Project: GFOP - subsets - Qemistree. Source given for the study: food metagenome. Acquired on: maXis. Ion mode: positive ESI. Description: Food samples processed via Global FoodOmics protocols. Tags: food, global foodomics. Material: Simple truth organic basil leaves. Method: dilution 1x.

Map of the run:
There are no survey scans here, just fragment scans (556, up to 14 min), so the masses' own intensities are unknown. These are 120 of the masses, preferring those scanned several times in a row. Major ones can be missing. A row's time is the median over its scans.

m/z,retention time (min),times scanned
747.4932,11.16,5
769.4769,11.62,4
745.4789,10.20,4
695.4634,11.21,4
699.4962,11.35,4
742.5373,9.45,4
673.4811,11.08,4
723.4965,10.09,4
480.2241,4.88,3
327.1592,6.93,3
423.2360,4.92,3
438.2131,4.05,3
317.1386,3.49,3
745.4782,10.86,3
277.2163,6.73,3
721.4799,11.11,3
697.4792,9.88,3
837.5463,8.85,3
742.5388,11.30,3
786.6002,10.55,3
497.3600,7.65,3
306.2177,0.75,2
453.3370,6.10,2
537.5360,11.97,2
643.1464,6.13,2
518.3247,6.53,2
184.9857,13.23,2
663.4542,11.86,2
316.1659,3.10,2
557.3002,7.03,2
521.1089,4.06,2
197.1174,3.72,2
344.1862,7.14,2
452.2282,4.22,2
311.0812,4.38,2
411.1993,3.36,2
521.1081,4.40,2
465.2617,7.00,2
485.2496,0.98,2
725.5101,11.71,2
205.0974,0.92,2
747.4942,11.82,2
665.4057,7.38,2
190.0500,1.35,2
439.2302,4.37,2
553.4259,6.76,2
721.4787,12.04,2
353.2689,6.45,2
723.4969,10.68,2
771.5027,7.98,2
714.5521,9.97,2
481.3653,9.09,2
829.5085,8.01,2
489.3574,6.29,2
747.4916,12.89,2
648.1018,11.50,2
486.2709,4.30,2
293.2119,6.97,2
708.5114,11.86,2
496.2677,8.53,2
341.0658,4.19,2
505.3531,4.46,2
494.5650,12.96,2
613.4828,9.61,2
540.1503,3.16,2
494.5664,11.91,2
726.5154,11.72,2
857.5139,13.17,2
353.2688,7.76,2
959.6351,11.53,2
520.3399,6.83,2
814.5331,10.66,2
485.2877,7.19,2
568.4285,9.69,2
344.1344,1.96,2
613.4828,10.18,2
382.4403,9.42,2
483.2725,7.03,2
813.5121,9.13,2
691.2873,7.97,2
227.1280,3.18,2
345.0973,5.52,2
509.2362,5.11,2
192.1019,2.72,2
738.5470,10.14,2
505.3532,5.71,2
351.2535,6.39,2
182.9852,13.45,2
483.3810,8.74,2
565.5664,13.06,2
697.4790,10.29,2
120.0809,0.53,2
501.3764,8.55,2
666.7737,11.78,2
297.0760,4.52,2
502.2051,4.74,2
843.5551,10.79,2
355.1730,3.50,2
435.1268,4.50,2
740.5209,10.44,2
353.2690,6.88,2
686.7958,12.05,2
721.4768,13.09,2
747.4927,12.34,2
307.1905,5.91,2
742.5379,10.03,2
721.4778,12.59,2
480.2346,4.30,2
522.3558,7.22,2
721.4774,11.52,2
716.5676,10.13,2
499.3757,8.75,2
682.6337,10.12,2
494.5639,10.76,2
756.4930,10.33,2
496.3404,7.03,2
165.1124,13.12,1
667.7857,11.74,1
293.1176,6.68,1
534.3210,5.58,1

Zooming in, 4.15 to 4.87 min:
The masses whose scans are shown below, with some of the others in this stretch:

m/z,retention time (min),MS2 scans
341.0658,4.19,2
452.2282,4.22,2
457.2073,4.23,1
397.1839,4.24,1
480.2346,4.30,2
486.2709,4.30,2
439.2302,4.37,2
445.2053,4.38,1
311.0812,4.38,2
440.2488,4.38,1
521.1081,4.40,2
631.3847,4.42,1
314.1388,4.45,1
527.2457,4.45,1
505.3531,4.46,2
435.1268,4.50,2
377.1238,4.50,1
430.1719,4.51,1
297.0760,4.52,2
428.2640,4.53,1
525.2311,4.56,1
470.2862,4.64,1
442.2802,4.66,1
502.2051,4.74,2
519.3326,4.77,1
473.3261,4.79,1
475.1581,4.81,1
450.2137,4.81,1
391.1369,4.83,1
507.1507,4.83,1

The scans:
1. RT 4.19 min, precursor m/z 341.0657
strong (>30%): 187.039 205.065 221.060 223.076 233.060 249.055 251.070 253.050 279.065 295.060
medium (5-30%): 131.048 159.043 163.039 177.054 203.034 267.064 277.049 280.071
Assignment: Ion formula C18H13O7+; adduct and structure open. Estimated probability 0.99.
Fragment ions: 163.039 C9H7O3+ (C9H6O4 lost); 177.054 C10H9O3+ (C8H4O4 lost); 187.039 C11H7O3+ (C7H6O4 lost); 203.034 C11H7O4+ (C7H6O3 lost); 205.065 C15H9O+ (C3H4O6 lost); 221.060 C15H9O2+ (C3H4O5 lost); 223.076 C15H11O2+ (C3H2O5 lost); 233.060 C16H9O2+ (C2H4O5 lost); 249.055 C16H9O3+ (C2H4O4 lost); 251.070 C16H11O3+ (C2H2O4 lost); 253.050 C15H9O4+ (C3H4O3 lost); 279.065 C17H11O4+ (CH2O3 lost); 295.060 C17H11O5+ (CH2O2 lost)

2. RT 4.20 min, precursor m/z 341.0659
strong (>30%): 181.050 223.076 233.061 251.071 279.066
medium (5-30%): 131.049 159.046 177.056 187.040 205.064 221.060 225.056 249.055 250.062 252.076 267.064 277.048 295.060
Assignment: Ion formula C18H13O7+; adduct and structure open. Estimated probability 0.99.
Fragment ions: 131.049 C9H7O+; 177.056 C10H9O3+ (C8H4O4 lost); 187.040 C11H7O3+ (C7H6O4 lost); 205.064 C15H9O+ (C3H4O6 lost); 221.060 C15H9O2+ (C3H4O5 lost); 223.076 C15H11O2+ (C3H2O5 lost); 225.056 C14H9O3+ (C4H4O4 lost); 249.055 C16H9O3+ (C2H4O4 lost); 251.071 C16H11O3+ (C2H2O4 lost); 279.066 C17H11O4+ (CH2O3 lost); 295.060 C17H11O5+ (CH2O2 lost)

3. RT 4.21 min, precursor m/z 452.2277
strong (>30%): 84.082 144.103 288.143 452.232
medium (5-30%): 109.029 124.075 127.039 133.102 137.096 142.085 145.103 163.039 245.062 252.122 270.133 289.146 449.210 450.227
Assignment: Low-mass fragments fit 133.102 C10H13+, 127.039 C6H7O3+, 109.029 C6H5O2+. Formula: undetermined. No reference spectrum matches.

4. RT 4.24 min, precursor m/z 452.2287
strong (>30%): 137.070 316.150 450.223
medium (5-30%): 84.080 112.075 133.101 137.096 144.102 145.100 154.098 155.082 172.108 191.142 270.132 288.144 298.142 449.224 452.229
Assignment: Best ion formula, uncertain: C23H34NO8+. A better scan would help confirm this.

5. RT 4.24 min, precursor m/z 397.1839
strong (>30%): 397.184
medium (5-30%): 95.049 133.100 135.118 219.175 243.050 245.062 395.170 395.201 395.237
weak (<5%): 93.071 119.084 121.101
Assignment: Best ion formula, uncertain: C18H30NaO8+. Estimated probability 0.72.
Fragment ions: 93.071 C7H9+; 95.049 C6H7O+; 121.101 C9H13+; 133.100 C10H13+; 135.118 C10H15+; 219.175 C15H23O+ (C3H7NaO7 lost); 243.050 C10H11O7+; 245.062 C8H14NaO7+ (C10H16O lost); 397.184 C18H30NaO8+ (precursor)
Possible structures for C18H30O8 [M+Na]+ (probability): CC(=O)OC1C(O)C(CO)OC(OC2CC(C(C)C)=CCC2(C)O)C1O: 0.13; not listed: 0.87

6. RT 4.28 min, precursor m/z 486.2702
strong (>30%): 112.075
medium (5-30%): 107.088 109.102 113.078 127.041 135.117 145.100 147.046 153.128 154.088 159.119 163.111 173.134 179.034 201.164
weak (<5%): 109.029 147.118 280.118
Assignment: Best ion formula, uncertain: C24H40NO9+. This spectrum alone may not be enough to confirm it. Estimated probability 0.63.
Fragment ions: 109.029 C6H5O2+; 112.075 C6H10NO+; 135.117 C10H15+; 147.118 C11H15+; 153.128 C10H17O+; 163.111 C11H15O+; 173.134 C13H17+; 179.034 C9H7O4+; 201.164 C15H21+; 280.118 C14H18NO5+

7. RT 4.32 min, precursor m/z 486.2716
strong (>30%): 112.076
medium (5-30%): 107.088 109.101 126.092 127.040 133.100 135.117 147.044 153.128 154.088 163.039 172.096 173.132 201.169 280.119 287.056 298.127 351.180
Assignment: Low-mass fragments fit 173.132 C13H17+, 153.128 C10H17O+, 135.117 C10H15+, 126.092 C7H12NO+, 112.076 C6H10NO+. Formula: undetermined. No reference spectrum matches.

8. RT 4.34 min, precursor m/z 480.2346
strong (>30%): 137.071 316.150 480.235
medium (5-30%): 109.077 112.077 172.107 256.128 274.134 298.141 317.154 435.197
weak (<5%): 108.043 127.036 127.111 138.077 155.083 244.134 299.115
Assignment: Low-mass fragments fit 138.077 C5H8N5+, 137.071 C7H9N2O+. Formula: undetermined. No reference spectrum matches.

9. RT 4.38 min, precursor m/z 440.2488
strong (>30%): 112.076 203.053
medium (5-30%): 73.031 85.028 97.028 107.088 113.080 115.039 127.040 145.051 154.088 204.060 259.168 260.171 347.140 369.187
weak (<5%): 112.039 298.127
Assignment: Best ion formula, uncertain: C19H38NO10+. Another ion of the same compound would help confirm this.

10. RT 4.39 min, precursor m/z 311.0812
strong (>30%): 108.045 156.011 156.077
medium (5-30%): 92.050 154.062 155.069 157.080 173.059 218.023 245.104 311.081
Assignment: Likely Sulfadimethoxine, COc1cc(NS(=O)(=O)c2ccc(N)cc2)nc(OC)n1 (C12H14N4O4S, [M+H]+). Estimated probability 0.79. Likely class: Benzene and substituted derivatives.
Fragment ions: 92.050 C6H6N+ (piece *c1ccc(N)cc1); 108.045 C6H6NO+; 154.062 C6H8N3O2+ (piece *Nc1cc(OC)nc(OC)n1); 156.011 C6H6NO2S+ (piece *S(=O)(=O)c1ccc(N)cc1); 156.077 C6H10N3O2+ (piece *Nc1cc(OC)nc(OC)n1); 218.023 C6H8N3O4S+ (piece *S(=O)(=O)Nc1cc(OC)nc(OC)n1); 245.104 C12H13N4O2+ (H2O2S lost); 311.081 C12H15N4O4S+ (precursor)
Possible structures for C12H14N4O4S [M+H]+ (probability): Sulfadimethoxine, COc1cc(NS(=O)(=O)c2ccc(N)cc2)nc(OC)n1: 0.79; sulphamoprine, COc1cc(OC)nc(NS(=O)(=O)c2ccc(N)cc2)n1: 0.09; Sulfadoxine, COc1ncnc(NS(=O)(=O)c2ccc(N)cc2)c1OC: 0.05; not listed: 0.07

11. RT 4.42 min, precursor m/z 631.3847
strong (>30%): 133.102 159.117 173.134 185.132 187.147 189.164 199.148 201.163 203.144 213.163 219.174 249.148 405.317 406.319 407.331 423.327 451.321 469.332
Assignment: Ion formula C36H55O9+; adduct and structure open. Estimated probability 0.97.
Fragment ions: 133.102 C10H13+; 159.117 C12H15+; 187.147 C14H19+; 189.164 C14H21+; 199.148 C15H19+; 201.163 C15H21+; 203.144 C14H19O+; 213.163 C16H21+; 219.174 C15H23O+; 249.148 C15H21O3+; 405.317 C29H41O+; 407.331 C29H43O+; 423.327 C29H43O2+; 451.321 C30H43O3+ (C6H12O6 lost); 469.332 C30H45O4+ (C6H10O5 lost)

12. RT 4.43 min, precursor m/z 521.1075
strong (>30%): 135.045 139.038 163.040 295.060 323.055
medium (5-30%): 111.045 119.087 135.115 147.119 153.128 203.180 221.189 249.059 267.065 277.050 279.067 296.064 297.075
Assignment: C27H21O11+; most likely C27H20O11 as [M+H]+. No structure assigned. Estimated probability 0.91.
Fragment ions: 135.045 C8H7O2+; 139.038 C7H7O3+; 163.040 C9H7O3+; 267.065 C16H11O4+; 277.050 C17H9O4+; 295.060 C17H11O5+; 297.075 C17H13O5+; 323.055 C18H11O6+ (C9H10O5 lost)
Possible structures for C27H22O12 [M+H-H2O]+ (probability): Lithospermic acid, O=C(C=Cc1ccc(O)c2c1C(C(=O)O)C(c1ccc(O)c(O)c1)O2)OC(Cc1ccc(O)c(O)c1)C(=O)O: 0.09; O=C(O)C=Cc1ccc(O)c2c1C(C(=O)OC(Cc1ccc(O)c(O)c1)C(=O)O)C(c1ccc(O)c(O)c1)O2: 0.08; not listed: 0.83

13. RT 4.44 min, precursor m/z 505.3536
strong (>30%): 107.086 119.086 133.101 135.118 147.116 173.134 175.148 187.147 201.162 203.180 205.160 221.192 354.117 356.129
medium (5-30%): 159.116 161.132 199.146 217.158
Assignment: Ion formula C30H49O6+; adduct and structure open. Estimated probability 0.95. Likely class: Prenol lipids.
Fragment ions: 107.086 C8H11+; 119.086 C9H11+; 133.101 C10H13+; 135.118 C10H15+; 147.116 C11H15+; 159.116 C12H15+; 161.132 C12H17+; 175.148 C13H19+; 187.147 C14H19+; 203.180 C15H23+; 205.160 C14H21O+

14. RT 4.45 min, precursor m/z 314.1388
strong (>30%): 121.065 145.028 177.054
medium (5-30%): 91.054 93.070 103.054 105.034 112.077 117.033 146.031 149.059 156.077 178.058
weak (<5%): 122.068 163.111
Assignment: Neutral formula C18H19NO4 ([M+H]+); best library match feruloyltyramine, SMILES COc1cc(C=CC(=O)NCCc2ccc(O)cc2)ccc1O.
Fragment ions: 91.054 C7H7+ benzyl/tropylium; 93.070 C7H9+; 103.054 C8H7+; 117.033 C8H5O+ (C10H15NO3 lost); 121.065 C8H9O+ (piece *CCc1ccc(O)cc1); 145.028 C9H5O2+ (C9H15NO2 lost); 149.059 C9H9O2+ (piece *C=Cc1ccc(O)c(OC)c1); 177.054 C10H9O3+ feruloyl acylium

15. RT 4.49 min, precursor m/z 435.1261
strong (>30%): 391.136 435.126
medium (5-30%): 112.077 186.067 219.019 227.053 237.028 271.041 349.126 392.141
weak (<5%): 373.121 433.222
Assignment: C19H24NaO10+; most likely C19H24O10 as [M+Na]+. No structure assigned. Estimated probability 0.97.
Fragment ions: 227.053 C8H12NaO6+; 349.126 C16H22NaO7+ (C3H2O3 lost); 391.136 C18H24NaO8+ (CO2 lost); 435.126 C19H24NaO10+ (precursor)
Possible structures for C19H24O10 [M+Na]+ (probability): C=CCc1ccc(OC2OC(COC(=O)CC(=O)O)C(O)C(O)C2O)c(OC)c1: 0.34; not listed: 0.66

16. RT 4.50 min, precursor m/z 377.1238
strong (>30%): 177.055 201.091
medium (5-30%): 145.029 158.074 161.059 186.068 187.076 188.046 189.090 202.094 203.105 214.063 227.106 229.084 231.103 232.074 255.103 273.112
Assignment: C19H21O8+; most likely C19H20O8 as [M+H]+. No structure assigned. Estimated probability 0.76.
Fragment ions: 145.029 C9H5O2+; 161.059 C10H9O2+; 177.055 C10H9O3+; 186.068 C12H10O2+•; 187.076 C12H11O2+ (C7H10O6 lost); 189.090 C12H13O2+ (C7H8O6 lost); 201.091 C13H13O2+ (C6H8O6 lost); 214.063 C13H10O3+•; 227.106 C15H15O2+ (C4H6O6 lost); 232.074 C13H12O4+•; 273.112 C16H17O4+ (C3H4O4 lost)

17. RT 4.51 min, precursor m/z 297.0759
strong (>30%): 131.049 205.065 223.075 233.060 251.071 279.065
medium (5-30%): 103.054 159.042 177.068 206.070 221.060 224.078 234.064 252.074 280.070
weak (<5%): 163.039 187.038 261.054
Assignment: Ion formula C17H13O5+; adduct and structure open. Estimated probability 1.00.
Fragment ions: 103.054 C8H7+ (C9H6O5 lost); 131.049 C9H7O+ (C8H6O4 lost); 163.039 C9H7O3+ (C8H6O2 lost); 205.065 C15H9O+ (C2H4O4 lost); 221.060 C15H9O2+ (C2H4O3 lost); 223.075 C15H11O2+ (C2H2O3 lost); 233.060 C16H9O2+ (CH2O2 + H2O lost); 251.071 C16H11O3+ (CH2O2 lost); 279.065 C17H11O4+ (H2O lost)

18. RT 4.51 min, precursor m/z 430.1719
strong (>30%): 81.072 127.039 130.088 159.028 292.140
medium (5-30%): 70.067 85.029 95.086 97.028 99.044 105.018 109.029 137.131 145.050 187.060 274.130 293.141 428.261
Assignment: Appears at about the same time as scan 15, and the two masses fit one molecule, C19H24O10, as [M+Na]+ there and [M+NH4]+ here. The ion is then C19H28NO10+.
Fragment ions: 85.029 C4H5O2+; 95.086 C7H11+; 97.028 C5H5O2+; 99.044 C5H7O2+; 105.018 C3H5O4+; 109.029 C6H5O2+; 127.039 C6H7O3+; 145.050 C6H9O4+; 159.028 C6H7O5+; 187.060 C8H11O5+; 274.130 C12H20NO6+ (C7H8O4 lost); 292.140 C12H22NO7+ (C7H6O3 lost)

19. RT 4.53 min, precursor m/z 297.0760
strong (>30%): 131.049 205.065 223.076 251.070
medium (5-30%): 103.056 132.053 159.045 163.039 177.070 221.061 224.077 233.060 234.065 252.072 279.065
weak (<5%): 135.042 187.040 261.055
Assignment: Ion formula C17H13O5+; adduct and structure open. Estimated probability 1.00.
Fragment ions: 131.049 C9H7O+ (C8H6O4 lost); 159.045 C10H7O2+ (C7H6O3 lost); 163.039 C9H7O3+ (C8H6O2 lost); 177.070 C14H9+ (C3H4O5 lost); 187.040 C11H7O3+ (C6H6O2 lost); 205.065 C15H9O+ (C2H4O4 lost); 221.061 C15H9O2+ (C2H4O3 lost); 223.076 C15H11O2+ (C2H2O3 lost); 233.060 C16H9O2+ (CH2O2 + H2O lost); 251.070 C16H11O3+ (CH2O2 lost); 261.055 C17H9O3+ (2 H2O lost); 279.065 C17H11O4+ (H2O lost)

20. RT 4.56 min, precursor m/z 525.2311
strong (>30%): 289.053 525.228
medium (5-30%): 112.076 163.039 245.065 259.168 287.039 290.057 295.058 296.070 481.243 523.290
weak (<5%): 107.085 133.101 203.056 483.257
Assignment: Best ion formula, uncertain: C24H38NaO11+. Estimated probability 0.80.
Fragment ions: 133.101 C10H13+; 163.039 C9H7O3+; 245.065 C10H13O7+; 259.168 C15H24NaO2+; 287.039 C9H12NaO9+; 289.053 C9H14NaO9+; 525.228 C24H38NaO11+ (precursor)

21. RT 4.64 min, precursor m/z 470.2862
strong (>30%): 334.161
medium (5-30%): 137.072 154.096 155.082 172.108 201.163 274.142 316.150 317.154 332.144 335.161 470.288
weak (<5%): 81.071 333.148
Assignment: Low-mass fragments fit 172.108 C7H14N3O2+, 155.082 C7H11N2O2+. Formula: undetermined. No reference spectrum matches.

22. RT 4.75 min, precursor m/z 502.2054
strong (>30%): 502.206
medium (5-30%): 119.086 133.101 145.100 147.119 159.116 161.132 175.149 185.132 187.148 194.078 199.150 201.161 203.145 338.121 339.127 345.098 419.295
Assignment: Low-mass fragments fit 133.101 C10H13+, 119.086 C9H11+. Formula: undetermined. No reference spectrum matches.

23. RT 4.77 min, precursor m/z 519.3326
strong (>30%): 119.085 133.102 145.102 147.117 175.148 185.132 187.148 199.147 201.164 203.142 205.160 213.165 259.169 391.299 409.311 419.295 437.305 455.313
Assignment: Tentatively CC1(C)CCC2(C(=O)O)CCC3(C)C(=CCC4C5(C)CC(O)C(O)C(C)(C(=O)O)C5CCC43C)C2C1O or a related isomer (C30H46O7, [M+H]+). Estimated probability 0.68. Likely class: Prenol lipids.
Fragment ions: 119.085 C9H11+; 133.102 C10H13+; 145.102 C11H13+; 147.117 C11H15+; 175.148 C13H19+; 185.132 C14H17+; 187.148 C14H19+; 201.164 C15H21+; 259.169 C17H23O2+; 391.299 C28H39O+; 409.311 C28H41O2+ (C2H6O5 lost); 419.295 C29H39O2+; 437.305 C29H41O3+
Possible structures for C30H46O7 [M+H]+ (probability): CC1(C)CCC2(C(=O)O)CCC3(C)C(=CCC4C5(C)CC(O)C(O)C(C)(C(=O)O)C5CCC43C)C2C1O: 0.11; Corosin, CC1CCC2(C(=O)O)CCC3(C)C(=CCC4C5(C)CC(O)C(O)C(C)(C(=O)O)C5CCC43C)C2C1(C)O: 0.04; not listed: 0.85

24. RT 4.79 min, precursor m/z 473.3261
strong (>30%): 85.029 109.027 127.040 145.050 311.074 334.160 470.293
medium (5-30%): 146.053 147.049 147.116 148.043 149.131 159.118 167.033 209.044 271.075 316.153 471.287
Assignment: Best ion formula, uncertain: C29H45O5+.

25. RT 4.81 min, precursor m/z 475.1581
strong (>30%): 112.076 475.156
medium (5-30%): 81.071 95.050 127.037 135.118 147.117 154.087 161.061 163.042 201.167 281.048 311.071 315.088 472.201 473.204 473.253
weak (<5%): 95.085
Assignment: Low-mass fragments fit 147.117 C11H15+, 112.076 C6H10NO+, 95.085 C7H11+. Formula: undetermined. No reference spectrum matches.

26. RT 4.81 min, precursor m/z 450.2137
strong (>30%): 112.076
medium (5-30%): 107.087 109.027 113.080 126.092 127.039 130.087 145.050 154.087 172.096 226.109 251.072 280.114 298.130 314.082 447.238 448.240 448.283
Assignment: Low-mass fragments fit 154.087 C8H12NO2+, 145.050 C6H9O4+, 127.039 C6H7O3+, 126.092 C7H12NO+, 112.076 C6H10NO+. Formula: undetermined. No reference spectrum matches.

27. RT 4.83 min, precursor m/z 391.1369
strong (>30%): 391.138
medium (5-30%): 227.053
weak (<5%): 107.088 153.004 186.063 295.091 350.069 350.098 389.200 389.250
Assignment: Best ion formula, uncertain: C18H24NaO8+.

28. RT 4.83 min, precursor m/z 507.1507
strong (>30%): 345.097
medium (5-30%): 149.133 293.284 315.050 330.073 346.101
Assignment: C24H27O12+; most likely C24H26O12 as [M+H]+. No structure assigned. Estimated probability 0.95.
Fragment ions: 149.133 C11H17+; 315.050 C16H11O7+ (C8H16O5 lost); 330.073 C17H14O7+•; 345.097 C18H17O7+ (C6H10O5 lost)

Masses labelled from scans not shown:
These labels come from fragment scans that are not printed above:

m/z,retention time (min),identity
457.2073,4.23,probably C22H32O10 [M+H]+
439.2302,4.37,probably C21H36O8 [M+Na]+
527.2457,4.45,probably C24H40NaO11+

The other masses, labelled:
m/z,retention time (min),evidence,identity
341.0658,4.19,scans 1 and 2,C18H13O7+
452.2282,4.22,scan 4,tentatively C23H34NO8+
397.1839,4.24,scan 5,tentatively C18H30NaO8+
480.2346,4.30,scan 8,no label
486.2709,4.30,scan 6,tentatively C24H40NO9+
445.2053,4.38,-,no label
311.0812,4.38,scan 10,"likely Sulfadimethoxine, C12H14N4O4S [M+H]+, often an added standard"
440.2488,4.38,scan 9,tentatively C19H38NO10+
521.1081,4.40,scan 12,probably C27H20O11 [M+H]+
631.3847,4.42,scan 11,C36H55O9+
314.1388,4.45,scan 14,"putatively feruloyltyramine, C18H19NO4 [M+H]+"
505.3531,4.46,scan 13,C30H49O6+
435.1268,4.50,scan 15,probably C19H24O10 [M+Na]+
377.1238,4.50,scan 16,probably C19H20O8 [M+H]+
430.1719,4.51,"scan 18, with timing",probably [M+NH4]+ of the molecule that gives 435.1268 (C19H24O10)
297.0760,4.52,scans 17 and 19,C17H13O5+
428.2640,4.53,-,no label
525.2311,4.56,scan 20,tentatively C24H38NaO11+
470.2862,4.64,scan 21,no label
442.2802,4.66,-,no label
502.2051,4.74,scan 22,no label
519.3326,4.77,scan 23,"tentatively CC1(C)CCC2(C(=O)O)CCC3(C)C(=CCC4C5(C)CC(O)C(O)C(C)(C(=O)O)C5CCC43C)C2C1O or an isomer, C30H46O7 [M+H]+"
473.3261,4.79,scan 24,tentatively C29H45O5+
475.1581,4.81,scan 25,no label
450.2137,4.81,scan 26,no label
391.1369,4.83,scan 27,tentatively C18H24NaO8+
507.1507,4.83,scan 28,probably C24H26O12 [M+H]+

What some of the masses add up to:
- At 4.50 min, 2 masses probably come from one molecule, C19H24O10: 435.1268 [M+Na]+ and 430.1719 [M+NH4]+.